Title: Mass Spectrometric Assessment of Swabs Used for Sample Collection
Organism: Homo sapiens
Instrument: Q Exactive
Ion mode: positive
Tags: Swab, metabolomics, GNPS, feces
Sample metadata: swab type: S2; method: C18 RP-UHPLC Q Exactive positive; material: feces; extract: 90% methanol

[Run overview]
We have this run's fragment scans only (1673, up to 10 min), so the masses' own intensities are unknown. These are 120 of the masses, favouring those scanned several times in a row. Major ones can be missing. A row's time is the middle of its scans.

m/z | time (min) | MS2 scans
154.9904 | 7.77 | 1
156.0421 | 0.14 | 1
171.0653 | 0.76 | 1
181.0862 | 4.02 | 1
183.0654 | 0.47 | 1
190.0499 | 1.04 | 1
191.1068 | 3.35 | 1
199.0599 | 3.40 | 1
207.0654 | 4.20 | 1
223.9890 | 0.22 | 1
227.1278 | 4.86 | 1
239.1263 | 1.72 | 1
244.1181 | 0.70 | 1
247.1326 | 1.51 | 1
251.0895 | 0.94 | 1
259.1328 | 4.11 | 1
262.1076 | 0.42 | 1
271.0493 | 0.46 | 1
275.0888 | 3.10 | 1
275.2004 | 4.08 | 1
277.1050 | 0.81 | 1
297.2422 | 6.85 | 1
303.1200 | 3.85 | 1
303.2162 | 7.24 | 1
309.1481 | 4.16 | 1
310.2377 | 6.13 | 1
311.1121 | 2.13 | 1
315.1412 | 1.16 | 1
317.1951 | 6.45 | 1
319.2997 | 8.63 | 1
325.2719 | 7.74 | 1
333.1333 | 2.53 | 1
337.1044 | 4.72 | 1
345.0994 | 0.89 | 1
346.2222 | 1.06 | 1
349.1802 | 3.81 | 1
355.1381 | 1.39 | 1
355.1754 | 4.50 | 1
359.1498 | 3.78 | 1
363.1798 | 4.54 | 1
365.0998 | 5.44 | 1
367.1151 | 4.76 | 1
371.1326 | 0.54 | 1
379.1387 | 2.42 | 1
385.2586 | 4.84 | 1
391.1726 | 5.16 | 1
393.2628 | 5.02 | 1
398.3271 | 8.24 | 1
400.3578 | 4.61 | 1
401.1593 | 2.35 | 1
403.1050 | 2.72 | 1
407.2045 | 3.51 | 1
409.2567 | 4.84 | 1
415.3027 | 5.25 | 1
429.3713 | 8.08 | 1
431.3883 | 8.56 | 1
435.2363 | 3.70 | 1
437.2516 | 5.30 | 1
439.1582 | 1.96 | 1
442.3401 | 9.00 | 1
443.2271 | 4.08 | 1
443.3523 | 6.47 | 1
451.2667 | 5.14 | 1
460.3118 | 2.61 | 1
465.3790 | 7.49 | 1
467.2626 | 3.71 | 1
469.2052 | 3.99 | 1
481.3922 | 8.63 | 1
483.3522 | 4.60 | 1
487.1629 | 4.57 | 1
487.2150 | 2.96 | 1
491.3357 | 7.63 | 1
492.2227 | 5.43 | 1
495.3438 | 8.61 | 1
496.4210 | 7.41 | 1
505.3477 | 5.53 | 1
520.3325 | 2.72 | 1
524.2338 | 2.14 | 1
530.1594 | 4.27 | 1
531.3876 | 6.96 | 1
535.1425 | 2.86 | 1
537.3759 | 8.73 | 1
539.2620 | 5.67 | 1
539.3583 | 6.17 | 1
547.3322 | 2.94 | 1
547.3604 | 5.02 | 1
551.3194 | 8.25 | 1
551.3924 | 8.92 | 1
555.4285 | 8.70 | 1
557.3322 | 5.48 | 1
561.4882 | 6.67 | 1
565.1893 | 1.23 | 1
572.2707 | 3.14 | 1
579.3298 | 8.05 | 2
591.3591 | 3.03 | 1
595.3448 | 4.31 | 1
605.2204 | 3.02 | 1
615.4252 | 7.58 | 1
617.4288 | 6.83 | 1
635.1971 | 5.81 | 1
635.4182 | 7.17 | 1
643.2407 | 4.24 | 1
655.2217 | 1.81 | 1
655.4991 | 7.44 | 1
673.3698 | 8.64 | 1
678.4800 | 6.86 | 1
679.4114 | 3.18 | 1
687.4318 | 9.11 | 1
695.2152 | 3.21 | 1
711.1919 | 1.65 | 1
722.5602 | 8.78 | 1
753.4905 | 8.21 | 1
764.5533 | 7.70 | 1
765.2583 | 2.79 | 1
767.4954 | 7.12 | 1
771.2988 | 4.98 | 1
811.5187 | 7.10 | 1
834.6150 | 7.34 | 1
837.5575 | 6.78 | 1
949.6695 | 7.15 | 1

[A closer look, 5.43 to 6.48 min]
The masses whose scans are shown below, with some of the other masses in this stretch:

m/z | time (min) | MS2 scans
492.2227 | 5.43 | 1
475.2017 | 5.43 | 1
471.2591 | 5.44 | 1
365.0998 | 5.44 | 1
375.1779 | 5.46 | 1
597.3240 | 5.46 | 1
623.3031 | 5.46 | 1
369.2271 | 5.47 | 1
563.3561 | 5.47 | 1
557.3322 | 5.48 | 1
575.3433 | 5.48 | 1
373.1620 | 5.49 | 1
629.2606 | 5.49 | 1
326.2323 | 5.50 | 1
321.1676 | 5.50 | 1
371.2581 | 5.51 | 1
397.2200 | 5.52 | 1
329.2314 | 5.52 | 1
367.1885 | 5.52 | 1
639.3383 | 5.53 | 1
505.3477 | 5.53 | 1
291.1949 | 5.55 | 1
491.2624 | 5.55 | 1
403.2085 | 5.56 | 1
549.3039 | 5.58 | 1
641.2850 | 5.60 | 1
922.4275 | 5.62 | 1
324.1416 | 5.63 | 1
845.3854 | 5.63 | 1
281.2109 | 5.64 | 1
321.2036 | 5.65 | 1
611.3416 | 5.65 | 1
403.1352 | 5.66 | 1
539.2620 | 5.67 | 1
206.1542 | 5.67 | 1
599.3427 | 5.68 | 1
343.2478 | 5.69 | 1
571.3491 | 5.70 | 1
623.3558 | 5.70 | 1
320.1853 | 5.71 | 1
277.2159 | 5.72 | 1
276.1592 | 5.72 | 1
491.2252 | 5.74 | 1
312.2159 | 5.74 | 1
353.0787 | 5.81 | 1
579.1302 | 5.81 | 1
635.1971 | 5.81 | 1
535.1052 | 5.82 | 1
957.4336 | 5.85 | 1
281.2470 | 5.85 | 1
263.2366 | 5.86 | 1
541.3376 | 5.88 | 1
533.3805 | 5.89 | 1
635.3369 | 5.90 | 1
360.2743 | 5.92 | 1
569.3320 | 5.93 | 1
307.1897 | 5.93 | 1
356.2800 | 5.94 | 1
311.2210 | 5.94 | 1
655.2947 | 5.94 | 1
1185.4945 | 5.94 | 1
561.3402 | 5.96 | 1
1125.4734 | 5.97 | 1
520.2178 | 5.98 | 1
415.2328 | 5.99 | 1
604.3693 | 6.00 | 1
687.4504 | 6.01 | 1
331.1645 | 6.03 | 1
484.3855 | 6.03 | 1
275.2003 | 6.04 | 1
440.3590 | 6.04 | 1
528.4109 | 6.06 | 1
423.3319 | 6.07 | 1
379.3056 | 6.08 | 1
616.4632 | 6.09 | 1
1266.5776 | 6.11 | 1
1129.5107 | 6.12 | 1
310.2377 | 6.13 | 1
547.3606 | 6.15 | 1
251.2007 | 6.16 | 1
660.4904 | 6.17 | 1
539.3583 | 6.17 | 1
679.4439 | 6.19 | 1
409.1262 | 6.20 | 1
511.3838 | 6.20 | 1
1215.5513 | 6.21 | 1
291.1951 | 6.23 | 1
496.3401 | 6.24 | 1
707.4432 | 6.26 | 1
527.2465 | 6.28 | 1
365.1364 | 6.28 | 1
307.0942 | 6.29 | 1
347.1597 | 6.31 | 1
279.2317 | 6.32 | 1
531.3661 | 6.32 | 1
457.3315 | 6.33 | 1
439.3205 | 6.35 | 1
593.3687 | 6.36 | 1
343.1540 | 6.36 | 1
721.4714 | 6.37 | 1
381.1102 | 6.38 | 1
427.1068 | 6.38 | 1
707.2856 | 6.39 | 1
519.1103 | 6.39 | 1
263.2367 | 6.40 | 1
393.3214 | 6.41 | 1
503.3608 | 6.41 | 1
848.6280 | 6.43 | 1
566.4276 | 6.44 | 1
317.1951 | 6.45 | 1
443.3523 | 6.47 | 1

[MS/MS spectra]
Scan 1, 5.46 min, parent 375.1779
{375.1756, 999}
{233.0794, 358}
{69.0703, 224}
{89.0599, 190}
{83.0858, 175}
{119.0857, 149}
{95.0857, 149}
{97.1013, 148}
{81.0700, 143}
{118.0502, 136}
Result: Candidate ion formulas, none certain: C16H32KO7+, score 0.09. By mass alone: 119.0857 C9H11+, 118.0502 C4H8NO3+, 97.1013 C7H13+, 95.0857 C7H11+, 89.0599 C4H9O2+, 83.0858 C6H11+, 81.0700 C6H9+, 69.0703 C5H9+. Commonly read as 89.0599 (polyethylene glycol unit), though other structures fit.

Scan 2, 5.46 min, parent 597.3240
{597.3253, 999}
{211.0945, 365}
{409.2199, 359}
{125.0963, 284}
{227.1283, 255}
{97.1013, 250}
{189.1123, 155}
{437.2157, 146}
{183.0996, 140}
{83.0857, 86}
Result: Ion formula probably C29H50NaO11+.
Peaks:
83.0857 C6H11+
97.1013 C7H13+
125.0963 C8H13O+
183.0996 C8H16NaO3+
189.1123 C9H17O4+
211.0945 C9H16NaO4+
227.1283 C12H19O4+
409.2199 C20H34NaO7+
437.2157 C21H34NaO8+
597.3253 precursor

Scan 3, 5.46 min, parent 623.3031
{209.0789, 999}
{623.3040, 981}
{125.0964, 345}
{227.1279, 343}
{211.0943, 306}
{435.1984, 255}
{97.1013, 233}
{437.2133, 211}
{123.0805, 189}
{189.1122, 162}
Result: Ion formula probably C30H48NaO12+.
Peaks:
97.1013 C7H13+
123.0805 C8H11O+
125.0964 C8H13O+
189.1122 C9H17O4+
209.0789 C9H14NaO4+
211.0943 C9H16NaO4+
227.1279 C12H19O4+
435.1984 C21H32NaO8+
623.3040 precursor

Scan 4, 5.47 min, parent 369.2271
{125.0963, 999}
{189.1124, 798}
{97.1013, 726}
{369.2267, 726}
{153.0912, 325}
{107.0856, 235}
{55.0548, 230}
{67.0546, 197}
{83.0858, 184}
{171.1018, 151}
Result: The ion is C20H33O6+.
Peaks:
55.0548 C4H7+
67.0546 C5H7+
83.0858 C6H11+
97.1013 C7H13+
107.0856 C8H11+
125.0963 C8H13O+
153.0912 C9H13O2+
171.1018 C9H15O3+
189.1124 C9H17O4+
369.2267 precursor

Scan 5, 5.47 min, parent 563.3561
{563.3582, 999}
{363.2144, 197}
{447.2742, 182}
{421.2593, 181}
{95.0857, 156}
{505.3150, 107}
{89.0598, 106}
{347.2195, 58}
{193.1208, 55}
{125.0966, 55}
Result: C30H52NaO8+; most likely C30H52O8 as [M+Na]+. No structure assigned. A better scan would help confirm this.
Peaks:
95.0857 C7H11+
125.0966 C8H13O+
193.1208 C10H18NaO2+
347.2195 C19H32NaO4+
363.2144 C19H32NaO5+
421.2593 C24H37O6+
447.2742 C24H40NaO6+
563.3582 precursor
Structure candidates for C30H52O8 [M+Na]+, most likely first:
CC(C)(O)C=CCC(C)(O)C1CCC(C)(C2CCC(C3(C)CCC(C(C)(O)CC=CC(C)(C)OO)O3)O2)O1 (17%)
not listed (83%)

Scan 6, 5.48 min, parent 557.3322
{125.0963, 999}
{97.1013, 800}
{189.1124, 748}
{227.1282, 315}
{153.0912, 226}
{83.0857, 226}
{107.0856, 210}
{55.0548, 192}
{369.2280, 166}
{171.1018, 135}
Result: The ion is C29H49O10+.
Peaks:
55.0548 C4H7+
83.0857 C6H11+
97.1013 C7H13+
107.0856 C8H11+
125.0963 C8H13O+
153.0912 C9H13O2+
171.1018 C9H15O3+
189.1124 C9H17O4+
227.1282 C12H19O4+
369.2280 C20H33O6+

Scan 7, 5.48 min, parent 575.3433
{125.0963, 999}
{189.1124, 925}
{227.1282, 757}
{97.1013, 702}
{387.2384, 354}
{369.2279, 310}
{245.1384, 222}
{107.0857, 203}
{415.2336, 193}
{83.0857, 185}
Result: Ion formula probably C29H51O11+.
Peaks:
83.0857 C6H11+
97.1013 C7H13+
107.0857 C8H11+
125.0963 C8H13O+
189.1124 C9H17O4+
227.1282 C12H19O4+
245.1384 C12H21O5+
369.2279 C20H33O6+
387.2384 C20H35O7+
415.2336 C21H35O8+

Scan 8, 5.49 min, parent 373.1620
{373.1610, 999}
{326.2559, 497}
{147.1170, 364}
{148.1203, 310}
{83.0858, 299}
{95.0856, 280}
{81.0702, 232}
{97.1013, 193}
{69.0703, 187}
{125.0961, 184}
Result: Ion formula probably C19H26NaO6+. A better scan would help confirm this.
Peaks:
69.0703 C5H9+
81.0702 C6H9+
83.0858 C6H11+
95.0856 C7H11+
97.1013 C7H13+
125.0961 C8H13O+
147.1170 C11H15+
373.1610 precursor

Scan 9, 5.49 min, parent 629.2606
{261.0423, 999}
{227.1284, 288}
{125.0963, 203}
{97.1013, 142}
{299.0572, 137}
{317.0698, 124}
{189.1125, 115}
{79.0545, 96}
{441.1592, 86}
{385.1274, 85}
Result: By mass alone: 125.0963 C8H13O+, 97.1013 C7H13+, 79.0545 C6H7+.

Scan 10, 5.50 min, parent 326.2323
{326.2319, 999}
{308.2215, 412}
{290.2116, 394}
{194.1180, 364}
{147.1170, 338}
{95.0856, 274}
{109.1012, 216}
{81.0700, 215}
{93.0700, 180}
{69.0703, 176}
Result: The ion is C18H32NO4+.
Peaks:
69.0703 C5H9+
81.0700 C6H9+
93.0700 C7H9+
95.0856 C7H11+
109.1012 C8H13+
147.1170 C11H15+
194.1180 C11H16NO2+
290.2116 C18H28NO2+ loss of 2 H2O
308.2215 C18H30NO3+ loss of H2O
326.2319 precursor
Structure candidates for C18H31NO4 [M+H]+, most likely first:
10-Nitrolinoleic acid, CCCCCC=CCC(=CCCCCCCCC(=O)O)[N+](=O)[O-] (16%)
9-nitrooctadeca-10,12-dienoic acid, CCCCCC=CC=CC(CCCCCCCC(=O)O)[N+](=O)[O-] (4%)
not listed (80%)

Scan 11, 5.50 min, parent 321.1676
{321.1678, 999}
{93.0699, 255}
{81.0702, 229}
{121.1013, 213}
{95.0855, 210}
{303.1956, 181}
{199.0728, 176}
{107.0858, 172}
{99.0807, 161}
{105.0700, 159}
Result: C16H26NaO5+; most likely C16H26O5 as [M+Na]+. No structure assigned.
Peaks:
81.0702 C6H9+
93.0699 C7H9+
95.0855 C7H11+
99.0807 C6H11O+
105.0700 C8H9+
107.0858 C8H11+
121.1013 C9H13+
321.1678 precursor
Structure candidates for C16H26O5 [M+Na]+, most likely first:
CC1CCC2C(C)C(O)OC3OC4(C)CCC1C32COO4 (10%)
Artemether, COC1OC2OC3(C)CCC4C(C)CCC(C1C)C24OO3 (6%)
not listed (84%)

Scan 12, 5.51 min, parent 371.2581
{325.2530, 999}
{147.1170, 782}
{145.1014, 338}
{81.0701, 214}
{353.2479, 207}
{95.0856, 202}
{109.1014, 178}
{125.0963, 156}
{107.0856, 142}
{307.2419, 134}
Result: The ion is C24H35O3+. Likely class: Steroids and steroid derivatives.
Peaks:
81.0701 C6H9+
95.0856 C7H11+
107.0856 C8H11+
109.1014 C8H13+
125.0963 C8H13O+
145.1014 C11H13+
147.1170 C11H15+
307.2419 C23H31+ loss of CH2O2 + H2O
325.2530 C23H33O+ loss of CH2O2
353.2479 C24H33O2+ loss of H2O

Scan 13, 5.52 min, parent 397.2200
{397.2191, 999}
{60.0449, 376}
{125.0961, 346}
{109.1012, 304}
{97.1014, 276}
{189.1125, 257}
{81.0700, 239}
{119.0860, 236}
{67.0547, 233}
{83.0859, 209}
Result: By mass alone: 125.0961 C8H13O+, 119.0860 C9H11+, 109.1012 C8H13+, 97.1014 C7H13+, 83.0859 C6H11+, 81.0700 C6H9+, 67.0547 C5H7+, 60.0449 C2H6NO+.

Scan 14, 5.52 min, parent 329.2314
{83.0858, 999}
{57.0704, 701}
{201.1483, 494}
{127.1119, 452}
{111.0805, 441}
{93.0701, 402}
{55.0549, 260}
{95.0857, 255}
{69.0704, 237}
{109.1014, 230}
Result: Ion formula probably C18H33O5+.
Peaks:
55.0549 C4H7+
57.0704 C4H9+
69.0704 C5H9+
83.0858 C6H11+
93.0701 C7H9+
95.0857 C7H11+
109.1014 C8H13+
111.0805 C7H11O+
127.1119 C8H15O+
201.1483 C11H21O3+

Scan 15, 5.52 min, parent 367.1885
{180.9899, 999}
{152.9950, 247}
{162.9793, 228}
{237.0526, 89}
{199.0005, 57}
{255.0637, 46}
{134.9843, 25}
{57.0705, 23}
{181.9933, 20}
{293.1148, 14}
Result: C16H32O7P+; most likely C16H31O7P as [M+H]+. No structure assigned. Likely class: Organic phosphonic acids and derivatives.
Peaks:
152.9950 C3H6O5P+
162.9793 C4H4O5P+
180.9899 C4H6O6P+
199.0005 C4H8O7P+
237.0526 C8H14O6P+
255.0637 C8H16O7P+
Structure candidates for C16H31O7P [M+H]+, most likely first:
CCCCOC(=O)CC(C(=O)O)P(=O)(OCCCC)OCCCC (in silico) (7%)
CCCCOC(=O)CC(C(=O)OCCCC)P(=O)(OCC)OCC (in silico) (5%)
not listed (88%)

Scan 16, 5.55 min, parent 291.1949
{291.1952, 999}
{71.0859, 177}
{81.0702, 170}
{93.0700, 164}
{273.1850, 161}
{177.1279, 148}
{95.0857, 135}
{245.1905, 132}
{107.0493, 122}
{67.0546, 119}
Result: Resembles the [M+H]+ spectrum of FA 18:4 (m/z 277.2162); the precursor differs by +O -H2. Ion C18H27O3+, neutral C18H26O3. Likely change: CH2 oxidized to a carbonyl. The formula is firmer than the structure.
Peaks:
67.0546 C5H7+
71.0859 C5H11+
81.0702 C6H9+
93.0700 C7H9+
95.0857 C7H11+
107.0493 C7H7O+
177.1279 C12H17O+
273.1850 C18H25O2+ loss of H2O
291.1952 precursor

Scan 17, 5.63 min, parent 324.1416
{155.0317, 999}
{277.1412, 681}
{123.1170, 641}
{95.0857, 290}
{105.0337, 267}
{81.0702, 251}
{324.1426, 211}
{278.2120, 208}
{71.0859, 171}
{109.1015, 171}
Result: C14H23NNaO6+; most likely C14H23NO6 as [M+Na]+. No structure assigned.
Peaks:
71.0859 C5H11+
81.0702 C6H9+
95.0857 C7H11+
105.0337 C7H5O+
109.1015 C8H13+
123.1170 C9H15+
155.0317 C5H8NaO4+
324.1426 precursor

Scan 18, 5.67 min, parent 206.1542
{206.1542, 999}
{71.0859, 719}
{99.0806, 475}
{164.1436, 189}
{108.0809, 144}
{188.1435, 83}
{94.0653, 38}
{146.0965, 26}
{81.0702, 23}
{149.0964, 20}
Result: The ion is C13H20NO+.
Peaks:
71.0859 C5H11+
94.0653 C6H8N+
99.0806 C6H11O+
108.0809 C7H10N+ loss of C6H10O
164.1436 C11H18N+ loss of C2H2O
188.1435 C13H18N+ loss of H2O
206.1542 precursor

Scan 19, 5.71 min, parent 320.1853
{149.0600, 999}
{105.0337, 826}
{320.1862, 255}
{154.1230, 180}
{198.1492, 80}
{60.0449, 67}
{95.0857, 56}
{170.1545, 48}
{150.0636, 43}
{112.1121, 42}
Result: C18H26NO4+; most likely C18H25NO4 as [M+H]+. No structure assigned. Likely class: Benzene and substituted derivatives.
Peaks:
60.0449 C2H6NO+
95.0857 C7H11+
105.0337 C7H5O+
112.1121 C7H14N+
149.0600 C9H9O2+
154.1230 C9H16NO+
170.1545 C10H20NO+
198.1492 C11H20NO2+
320.1862 precursor

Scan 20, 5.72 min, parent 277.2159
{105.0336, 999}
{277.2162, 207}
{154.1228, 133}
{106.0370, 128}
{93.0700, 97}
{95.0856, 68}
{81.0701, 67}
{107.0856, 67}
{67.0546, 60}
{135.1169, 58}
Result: The ion is C18H29O2+.
Peaks:
67.0546 C5H7+
81.0701 C6H9+
93.0700 C7H9+
95.0856 C7H11+
105.0336 C7H5O+
107.0856 C8H11+
135.1169 C10H15+
277.2162 precursor

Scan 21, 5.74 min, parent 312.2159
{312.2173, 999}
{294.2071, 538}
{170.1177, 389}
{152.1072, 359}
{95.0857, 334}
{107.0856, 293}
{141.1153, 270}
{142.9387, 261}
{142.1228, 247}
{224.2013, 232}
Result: Ion formula probably C17H30NO4+.
Peaks:
95.0857 C7H11+
107.0856 C8H11+
142.1228 C8H16NO+
152.1072 C9H14NO+
170.1177 C9H16NO2+
224.2013 C14H26NO+ loss of C3H4O3
294.2071 C17H28NO3+ loss of H2O
312.2173 precursor

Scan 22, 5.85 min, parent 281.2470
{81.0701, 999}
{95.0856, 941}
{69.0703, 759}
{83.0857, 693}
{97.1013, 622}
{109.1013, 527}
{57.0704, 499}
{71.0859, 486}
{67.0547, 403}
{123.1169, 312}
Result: The ion is C18H33O2+. Likely class: Fatty Acyls.
Peaks:
57.0704 C4H9+
67.0547 C5H7+
69.0703 C5H9+
71.0859 C5H11+
81.0701 C6H9+
83.0857 C6H11+
95.0856 C7H11+
97.1013 C7H13+
109.1013 C8H13+
123.1169 C9H15+

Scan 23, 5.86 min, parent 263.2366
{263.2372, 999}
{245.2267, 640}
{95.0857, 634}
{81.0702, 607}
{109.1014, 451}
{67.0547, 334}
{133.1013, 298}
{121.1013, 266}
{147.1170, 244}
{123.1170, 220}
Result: The ion is C18H31O+. Likely class: Fatty Acyls.
Peaks:
67.0547 C5H7+
81.0702 C6H9+
95.0857 C7H11+
109.1014 C8H13+
121.1013 C9H13+
123.1170 C9H15+
133.1013 C10H13+
147.1170 C11H15+
245.2267 C18H29+ loss of H2O
263.2372 precursor

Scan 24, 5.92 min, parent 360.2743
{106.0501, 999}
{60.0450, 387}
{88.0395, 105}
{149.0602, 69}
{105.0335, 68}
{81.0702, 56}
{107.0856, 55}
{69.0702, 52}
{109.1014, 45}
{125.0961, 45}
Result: C19H38NO5+; most likely C19H37NO5 as [M+H]+. No structure assigned.
Peaks:
60.0450 C2H6NO+
69.0702 C5H9+
81.0702 C6H9+
88.0395 C3H6NO2+
105.0335 C7H5O+
106.0501 C3H8NO3+
107.0856 C8H11+
109.1014 C8H13+
125.0961 C8H13O+
149.0602 C9H9O2+

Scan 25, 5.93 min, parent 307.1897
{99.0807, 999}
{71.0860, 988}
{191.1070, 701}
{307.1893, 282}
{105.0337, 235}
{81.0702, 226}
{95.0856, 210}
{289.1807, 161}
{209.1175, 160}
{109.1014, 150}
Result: The ion is C18H27O4+.
Peaks:
71.0860 C5H11+
81.0702 C6H9+
95.0856 C7H11+
99.0807 C6H11O+
105.0337 C7H5O+
109.1014 C8H13+
191.1070 C12H15O2+
209.1175 C12H17O3+ loss of C6H10O
289.1807 C18H25O3+ loss of H2O
307.1893 precursor

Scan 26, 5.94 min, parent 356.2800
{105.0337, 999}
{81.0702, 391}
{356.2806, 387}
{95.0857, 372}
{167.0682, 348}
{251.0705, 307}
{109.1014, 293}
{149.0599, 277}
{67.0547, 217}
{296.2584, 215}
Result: The ion is C20H38NO4+.
Peaks:
67.0547 C5H7+
81.0702 C6H9+
95.0857 C7H11+
105.0337 C7H5O+
109.1014 C8H13+
149.0599 C9H9O2+
296.2584 C18H34NO2+ loss of C2H4O2
356.2806 precursor

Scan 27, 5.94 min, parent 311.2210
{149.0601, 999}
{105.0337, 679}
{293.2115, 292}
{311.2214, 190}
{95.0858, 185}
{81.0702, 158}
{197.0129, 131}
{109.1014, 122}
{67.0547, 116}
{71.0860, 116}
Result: The ion is C18H31O4+.
Peaks:
67.0547 C5H7+
71.0860 C5H11+
81.0702 C6H9+
95.0858 C7H11+
105.0337 C7H5O+
109.1014 C8H13+
149.0601 C9H9O2+
293.2115 C18H29O3+ loss of H2O
311.2214 precursor

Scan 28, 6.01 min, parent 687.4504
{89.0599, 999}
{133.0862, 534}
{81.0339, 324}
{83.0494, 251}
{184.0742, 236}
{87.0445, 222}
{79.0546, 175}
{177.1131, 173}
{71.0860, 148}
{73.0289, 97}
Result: By mass alone: 133.0862 C6H13O3+, 89.0599 C4H9O2+, 87.0445 C4H7O2+, 83.0494 C5H7O+, 81.0339 C5H5O+, 79.0546 C6H7+, 73.0289 C3H5O2+, 71.0860 C5H11+. Commonly read as 133.0862 (polyethylene glycol unit), 89.0599 (polyethylene glycol unit), though other structures fit.

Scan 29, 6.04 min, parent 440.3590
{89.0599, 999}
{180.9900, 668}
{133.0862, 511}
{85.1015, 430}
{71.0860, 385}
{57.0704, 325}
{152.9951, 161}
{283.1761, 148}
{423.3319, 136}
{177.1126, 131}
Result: [M+NH4]+ of C22H46O7; a weak lead is CCCCCCCCCCOCCOCCOCCOCCOCCOCCO or something close to it.
Peaks:
57.0704 C4H9+
71.0860 C5H11+
85.1015 C6H13+
89.0599 C4H9O2+
133.0862 C6H13O3+
177.1126 C8H17O4+
283.1761 C12H27O7+
423.3319 C22H47O7+ loss of NH3
Structure candidates for C22H46O7 [M+NH4]+, most likely first:
CCCCCCCCCCOCCOCCOCCOCCOCCOCCO (22%)
not listed (78%)

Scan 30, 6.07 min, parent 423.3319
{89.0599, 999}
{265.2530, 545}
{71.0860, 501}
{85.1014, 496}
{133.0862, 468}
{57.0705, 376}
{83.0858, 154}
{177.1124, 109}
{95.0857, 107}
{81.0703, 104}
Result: Elutes with scan 29, and together they fit one molecule, C22H46O7, as [M+NH4]+ there and [M+H]+ here. [M+H]+ of C22H46O7; a weak lead is CCCCCCCCCCOCCOCCOCCOCCOCCOCCO or something close to it. Likely class: Organooxygen compounds.
Peaks:
57.0705 C4H9+
71.0860 C5H11+
81.0703 C6H9+
83.0858 C6H11+
85.1014 C6H13+
89.0599 C4H9O2+
95.0857 C7H11+
133.0862 C6H13O3+
177.1124 C8H17O4+

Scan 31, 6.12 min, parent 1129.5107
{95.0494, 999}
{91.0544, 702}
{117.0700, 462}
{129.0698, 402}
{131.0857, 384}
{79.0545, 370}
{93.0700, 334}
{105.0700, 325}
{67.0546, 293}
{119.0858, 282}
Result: By mass alone: 131.0857 C10H11+, 129.0698 C10H9+, 119.0858 C9H11+, 117.0700 C9H9+, 105.0700 C8H9+, 95.0494 C6H7O+, 93.0700 C7H9+, 91.0544 C7H7+, 79.0545 C6H7+, 67.0546 C5H7+. Commonly read as 91.0544 (benzyl or tropylium), though other structures fit.

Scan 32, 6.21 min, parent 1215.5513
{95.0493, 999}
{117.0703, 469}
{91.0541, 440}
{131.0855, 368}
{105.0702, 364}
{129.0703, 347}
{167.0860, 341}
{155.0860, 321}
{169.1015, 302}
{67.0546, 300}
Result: By mass alone: 169.1015 C13H13+, 155.0860 C12H11+, 131.0855 C10H11+, 129.0703 C10H9+, 117.0703 C9H9+, 105.0702 C8H9+, 95.0493 C6H7O+, 91.0541 C7H7+, 67.0546 C5H7+. Commonly read as 91.0541 (benzyl or tropylium), though other structures fit.

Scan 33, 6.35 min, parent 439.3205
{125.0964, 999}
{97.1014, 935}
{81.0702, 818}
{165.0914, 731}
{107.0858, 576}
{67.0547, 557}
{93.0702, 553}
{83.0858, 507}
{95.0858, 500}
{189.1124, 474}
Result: Ion formula probably C29H43O3+.
Peaks:
67.0547 C5H7+
81.0702 C6H9+
83.0858 C6H11+
93.0702 C7H9+
95.0858 C7H11+
97.1014 C7H13+
107.0858 C8H11+
125.0964 C8H13O+
165.0914 C10H13O2+

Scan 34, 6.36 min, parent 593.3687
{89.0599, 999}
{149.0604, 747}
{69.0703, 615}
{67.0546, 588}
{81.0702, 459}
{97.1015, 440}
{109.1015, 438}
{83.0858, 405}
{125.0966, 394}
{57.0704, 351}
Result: Ion formula probably C33H53O9+.
Peaks:
57.0704 C4H9+
67.0546 C5H7+
69.0703 C5H9+
81.0702 C6H9+
83.0858 C6H11+
97.1015 C7H13+
109.1015 C8H13+
125.0966 C8H13O+
149.0604 C9H9O2+

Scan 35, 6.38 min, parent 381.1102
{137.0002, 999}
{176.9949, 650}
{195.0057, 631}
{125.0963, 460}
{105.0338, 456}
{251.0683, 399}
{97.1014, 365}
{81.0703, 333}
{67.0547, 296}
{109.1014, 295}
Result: Ion formula probably C20H22KO5+. Another ion of the same compound would help confirm this.
Peaks:
67.0547 C5H7+
81.0703 C6H9+
97.1014 C7H13+
105.0338 C7H5O+
109.1014 C8H13+
125.0963 C8H13O+
137.0002 C5H6KO2+
176.9949 C7H6KO3+
195.0057 C7H8KO4+
251.0683 C11H16KO4+

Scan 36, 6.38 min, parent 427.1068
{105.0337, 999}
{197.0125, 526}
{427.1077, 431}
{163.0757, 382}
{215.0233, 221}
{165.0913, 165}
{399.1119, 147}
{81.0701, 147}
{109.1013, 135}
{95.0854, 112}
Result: Candidate ion formulas, none certain: C20H19N4O5S+, score 0.39. Precursor loses CO to 399.1119. By mass alone: 109.1013 C8H13+, 95.0854 C7H11+, 81.0701 C6H9+.

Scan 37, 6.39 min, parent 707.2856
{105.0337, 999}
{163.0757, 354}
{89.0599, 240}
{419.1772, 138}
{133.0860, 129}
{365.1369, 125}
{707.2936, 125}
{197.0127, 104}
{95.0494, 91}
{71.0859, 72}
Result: Ion formula probably C40H44NaO10+. Another ion of the same compound would help confirm this.
Peaks:
71.0859 C5H11+
95.0494 C6H7O+
105.0337 C7H5O+
163.0757 C10H11O2+
365.1369 C20H22NaO5+

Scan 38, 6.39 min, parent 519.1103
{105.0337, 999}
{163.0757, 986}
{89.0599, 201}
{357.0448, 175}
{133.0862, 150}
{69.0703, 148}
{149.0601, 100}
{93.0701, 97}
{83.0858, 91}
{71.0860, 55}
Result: Candidate ion formulas, none certain: C19H23N2O15+, score 0.17. By mass alone: 133.0862 C6H13O3+, 93.0701 C7H9+, 89.0599 C4H9O2+, 83.0858 C6H11+, 71.0860 C5H11+, 69.0703 C5H9+. Commonly read as 89.0599 (polyethylene glycol unit), though other structures fit.

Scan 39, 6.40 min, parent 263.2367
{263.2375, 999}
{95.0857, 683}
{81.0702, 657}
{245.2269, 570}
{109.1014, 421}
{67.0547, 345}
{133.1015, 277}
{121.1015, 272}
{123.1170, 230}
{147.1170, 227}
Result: The ion is C18H31O+. Likely class: Fatty Acyls.
Peaks:
67.0547 C5H7+
81.0702 C6H9+
95.0857 C7H11+
109.1014 C8H13+
121.1015 C9H13+
123.1170 C9H15+
133.1015 C10H13+
147.1170 C11H15+
245.2269 C18H29+ loss of H2O
263.2375 precursor

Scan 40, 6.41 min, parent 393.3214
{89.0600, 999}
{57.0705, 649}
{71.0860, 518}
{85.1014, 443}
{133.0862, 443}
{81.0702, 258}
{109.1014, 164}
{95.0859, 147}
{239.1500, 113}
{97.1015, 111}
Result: [M+H]+ of C21H44O6; a weak lead is 2-[2-[2-[2-(2-undecoxyethoxy)ethoxy]ethoxy]ethoxy]ethanol, CCCCCCCCCCCOCCOCCOCCOCCOCCO or something close to it. Likely class: Organooxygen compounds.
Peaks:
57.0705 C4H9+
71.0860 C5H11+
81.0702 C6H9+
85.1014 C6H13+
95.0859 C7H11+
97.1015 C7H13+
109.1014 C8H13+
239.1500 C10H23O6+

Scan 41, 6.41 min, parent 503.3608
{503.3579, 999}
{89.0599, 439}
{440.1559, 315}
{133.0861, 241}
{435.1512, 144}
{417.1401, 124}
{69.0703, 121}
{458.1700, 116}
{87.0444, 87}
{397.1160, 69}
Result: By mass alone: 133.0861 C6H13O3+, 89.0599 C4H9O2+, 87.0444 C4H7O2+, 69.0703 C5H9+. Commonly read as 133.0861 (polyethylene glycol unit), 89.0599 (polyethylene glycol unit), though other structures fit.

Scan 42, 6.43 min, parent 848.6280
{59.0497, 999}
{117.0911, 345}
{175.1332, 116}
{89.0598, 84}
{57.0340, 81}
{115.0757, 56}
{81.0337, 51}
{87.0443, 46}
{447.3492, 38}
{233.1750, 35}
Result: [M+NH4]+ of C42H86O15, probably CC(O)COC(C)COC(C)COC(C)COC(C)COC(C)COC(C)COC(C)COC(C)COC(C)COC(C)COC(C)COC(C)COC(C)CO. Likely class: Organooxygen compounds.
Peaks:
57.0340 C3H5O+
59.0497 C3H7O+
81.0337 C5H5O+
87.0443 C4H7O2+
89.0598 C4H9O2+ (piece *COC(C)CO)
115.0757 C6H11O2+
117.0911 C6H13O2+
175.1332 C9H19O3+
Structure candidates for C42H86O15 [M+NH4]+, most likely first:
CC(O)COC(C)COC(C)COC(C)COC(C)COC(C)COC(C)COC(C)COC(C)COC(C)COC(C)COC(C)COC(C)COC(C)CO (78%)
not listed (22%)

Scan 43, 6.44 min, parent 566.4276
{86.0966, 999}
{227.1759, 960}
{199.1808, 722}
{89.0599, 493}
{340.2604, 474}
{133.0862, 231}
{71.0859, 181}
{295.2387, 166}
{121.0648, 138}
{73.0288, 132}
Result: C30H56N5O5+; most likely C30H55N5O5 as [M+H]+. No structure assigned. Likely class: Carboxylic acids and derivatives.
Peaks:
71.0859 C5H11+
73.0288 C3H5O2+
86.0966 C5H12N+
121.0648 C8H9O+
199.1808 C11H23N2O+
227.1759 C12H23N2O2+
295.2387 C17H31N2O2+
340.2604 C18H34N3O3+
Structure candidates for C30H55N5O5 [M+H]+, most likely first:
CC(C)CC1NC(=O)C(CC(C)C)NC(=O)C(CC(C)C)NC(=O)C(CC(C)C)NC(=O)C(CC(C)C)NC1=O (8%)
Viscumamide, CCC(C)C1NC(=O)C(CC(C)C)NC(=O)C(C(C)CC)NC(=O)C(CC(C)C)NC(=O)C(CC(C)C)NC1=O (7%)
not listed (85%)

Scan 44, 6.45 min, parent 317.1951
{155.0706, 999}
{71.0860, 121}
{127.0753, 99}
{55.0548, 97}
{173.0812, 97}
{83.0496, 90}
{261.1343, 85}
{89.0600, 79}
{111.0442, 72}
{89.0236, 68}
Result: Ion formula probably C16H29O6+.
Peaks:
55.0548 C4H7+
71.0860 C5H11+
83.0496 C5H7O+
89.0236 C3H5O3+
89.0600 C4H9O2+
111.0442 C6H7O2+
127.0753 C7H11O2+
155.0706 C8H11O3+
173.0812 C8H13O4+
261.1343 C12H21O6+ loss of C4H8
Structure candidates for C16H30O7 [M+H-H2O]+, most likely first:
6-[2-[2-(2-butoxyethoxy)ethoxy]ethoxy]-6-oxohexanoic acid, CCCCOCCOCCOCCOC(=O)CCCCC(=O)O (18%)
CCCCOCCOCCOC(=O)CCCCC(=O)OCCO (in silico) (6%)
not listed (76%)

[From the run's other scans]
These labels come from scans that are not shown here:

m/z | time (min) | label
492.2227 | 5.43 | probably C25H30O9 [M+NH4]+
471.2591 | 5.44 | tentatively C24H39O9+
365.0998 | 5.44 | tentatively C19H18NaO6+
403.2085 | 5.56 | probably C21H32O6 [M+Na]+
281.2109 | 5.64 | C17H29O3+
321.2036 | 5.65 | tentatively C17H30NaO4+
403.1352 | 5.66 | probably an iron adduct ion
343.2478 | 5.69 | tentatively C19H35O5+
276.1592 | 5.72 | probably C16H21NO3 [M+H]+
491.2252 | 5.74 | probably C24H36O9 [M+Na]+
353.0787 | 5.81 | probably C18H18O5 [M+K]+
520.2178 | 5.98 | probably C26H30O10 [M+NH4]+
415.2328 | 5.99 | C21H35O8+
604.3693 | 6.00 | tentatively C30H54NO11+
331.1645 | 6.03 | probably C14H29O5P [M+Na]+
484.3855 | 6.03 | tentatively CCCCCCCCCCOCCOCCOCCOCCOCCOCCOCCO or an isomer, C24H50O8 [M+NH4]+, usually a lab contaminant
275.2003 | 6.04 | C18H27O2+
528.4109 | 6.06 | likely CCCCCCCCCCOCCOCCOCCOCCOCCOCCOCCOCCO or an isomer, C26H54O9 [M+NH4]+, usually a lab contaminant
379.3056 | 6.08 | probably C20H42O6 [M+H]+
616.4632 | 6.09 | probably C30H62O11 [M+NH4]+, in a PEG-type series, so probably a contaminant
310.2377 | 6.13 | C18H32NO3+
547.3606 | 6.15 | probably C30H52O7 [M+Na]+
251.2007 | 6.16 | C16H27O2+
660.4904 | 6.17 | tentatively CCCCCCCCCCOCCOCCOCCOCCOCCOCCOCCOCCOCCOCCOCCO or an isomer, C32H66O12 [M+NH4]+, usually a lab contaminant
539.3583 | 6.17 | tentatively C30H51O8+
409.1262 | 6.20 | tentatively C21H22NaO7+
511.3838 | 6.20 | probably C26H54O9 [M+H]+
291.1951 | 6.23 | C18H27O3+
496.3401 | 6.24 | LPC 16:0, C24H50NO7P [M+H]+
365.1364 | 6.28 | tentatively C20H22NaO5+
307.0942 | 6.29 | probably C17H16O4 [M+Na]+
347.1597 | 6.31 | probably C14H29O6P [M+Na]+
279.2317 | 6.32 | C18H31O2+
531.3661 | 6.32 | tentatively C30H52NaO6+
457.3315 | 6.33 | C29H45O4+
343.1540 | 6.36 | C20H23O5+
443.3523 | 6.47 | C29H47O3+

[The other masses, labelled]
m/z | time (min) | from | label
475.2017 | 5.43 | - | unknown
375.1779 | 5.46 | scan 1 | unknown
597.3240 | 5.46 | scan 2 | tentatively C29H50NaO11+
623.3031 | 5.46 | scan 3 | tentatively C30H48NaO12+
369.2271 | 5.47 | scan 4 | C20H33O6+
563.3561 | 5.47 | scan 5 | probably C30H52O8 [M+Na]+
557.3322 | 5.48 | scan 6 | C29H49O10+
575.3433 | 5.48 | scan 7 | tentatively C29H51O11+
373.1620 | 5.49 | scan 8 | tentatively C19H26NaO6+
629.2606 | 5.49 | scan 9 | unknown
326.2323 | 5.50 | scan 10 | C18H32NO4+
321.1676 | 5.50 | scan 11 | probably C16H26O5 [M+Na]+
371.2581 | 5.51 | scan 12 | C24H35O3+
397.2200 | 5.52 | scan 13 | unknown
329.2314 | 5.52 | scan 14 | tentatively C18H33O5+
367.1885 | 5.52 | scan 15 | probably C16H31O7P [M+H]+
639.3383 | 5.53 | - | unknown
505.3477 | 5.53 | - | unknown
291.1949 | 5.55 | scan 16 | probably C18H26O3 [M+H]+
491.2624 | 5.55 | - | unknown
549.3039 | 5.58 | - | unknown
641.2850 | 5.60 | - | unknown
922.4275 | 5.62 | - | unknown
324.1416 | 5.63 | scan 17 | probably C14H23NO6 [M+Na]+
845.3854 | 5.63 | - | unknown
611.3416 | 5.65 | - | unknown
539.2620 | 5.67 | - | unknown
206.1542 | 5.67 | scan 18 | C13H20NO+
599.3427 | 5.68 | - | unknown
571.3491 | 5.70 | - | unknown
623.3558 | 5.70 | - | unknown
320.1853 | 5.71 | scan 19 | probably C18H25NO4 [M+H]+
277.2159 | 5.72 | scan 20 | C18H29O2+
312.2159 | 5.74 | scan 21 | tentatively C17H30NO4+
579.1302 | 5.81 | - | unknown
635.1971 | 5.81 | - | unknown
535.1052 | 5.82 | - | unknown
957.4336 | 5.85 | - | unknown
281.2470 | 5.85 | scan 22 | C18H33O2+
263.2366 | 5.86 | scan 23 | C18H31O+
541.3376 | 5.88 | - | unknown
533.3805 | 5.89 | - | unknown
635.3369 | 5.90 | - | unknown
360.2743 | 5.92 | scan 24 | probably C19H37NO5 [M+H]+
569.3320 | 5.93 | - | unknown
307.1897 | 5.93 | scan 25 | C18H27O4+
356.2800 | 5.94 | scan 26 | C20H38NO4+
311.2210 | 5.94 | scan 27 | C18H31O4+
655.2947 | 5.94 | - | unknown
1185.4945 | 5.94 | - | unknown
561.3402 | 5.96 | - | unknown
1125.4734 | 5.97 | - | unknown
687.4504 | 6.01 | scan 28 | unknown
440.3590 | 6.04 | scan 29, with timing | probably [M+NH4]+ of the molecule that gives 423.3319 (tentatively CCCCCCCCCCOCCOCCOCCOCCOCCOCCO or an isomer), usually a lab contaminant
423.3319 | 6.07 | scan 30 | tentatively CCCCCCCCCCOCCOCCOCCOCCOCCOCCO or an isomer, C22H46O7 [M+H]+, usually a lab contaminant
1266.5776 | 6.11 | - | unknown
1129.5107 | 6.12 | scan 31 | unknown
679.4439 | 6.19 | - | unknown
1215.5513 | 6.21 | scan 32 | unknown
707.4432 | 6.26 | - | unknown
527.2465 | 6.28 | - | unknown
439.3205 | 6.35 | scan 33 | tentatively C29H43O3+
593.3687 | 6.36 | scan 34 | tentatively C33H53O9+
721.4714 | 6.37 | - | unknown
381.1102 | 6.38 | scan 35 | tentatively C20H22KO5+
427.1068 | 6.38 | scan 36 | unknown
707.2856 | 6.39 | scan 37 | tentatively C40H44NaO10+
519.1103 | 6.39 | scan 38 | unknown
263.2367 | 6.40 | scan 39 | C18H31O+
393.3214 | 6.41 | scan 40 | tentatively 2-[2-[2-[2-(2-undecoxyethoxy)ethoxy]ethoxy]ethoxy]ethanol or an isomer, C21H44O6 [M+H]+, usually a lab contaminant
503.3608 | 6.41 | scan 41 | unknown
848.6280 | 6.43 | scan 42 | likely CC(O)COC(C)COC(C)COC(C)COC(C)COC(C)COC(C)COC(C)COC(C)COC(C)COC(C)COC(C)COC(C)COC(C)CO, C42H86O15 [M+NH4]+, usually a lab contaminant
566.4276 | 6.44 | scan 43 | probably C30H55N5O5 [M+H]+
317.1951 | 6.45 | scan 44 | tentatively C16H29O6+

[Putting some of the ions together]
- At 6.07 min, 2 masses probably come from one molecule, tentatively CCCCCCCCCCOCCOCCOCCOCCOCCOCCO or an isomer (C22H46O7), usually a lab contaminant: 423.3319 [M+H]+ and 440.3590 [M+NH4]+.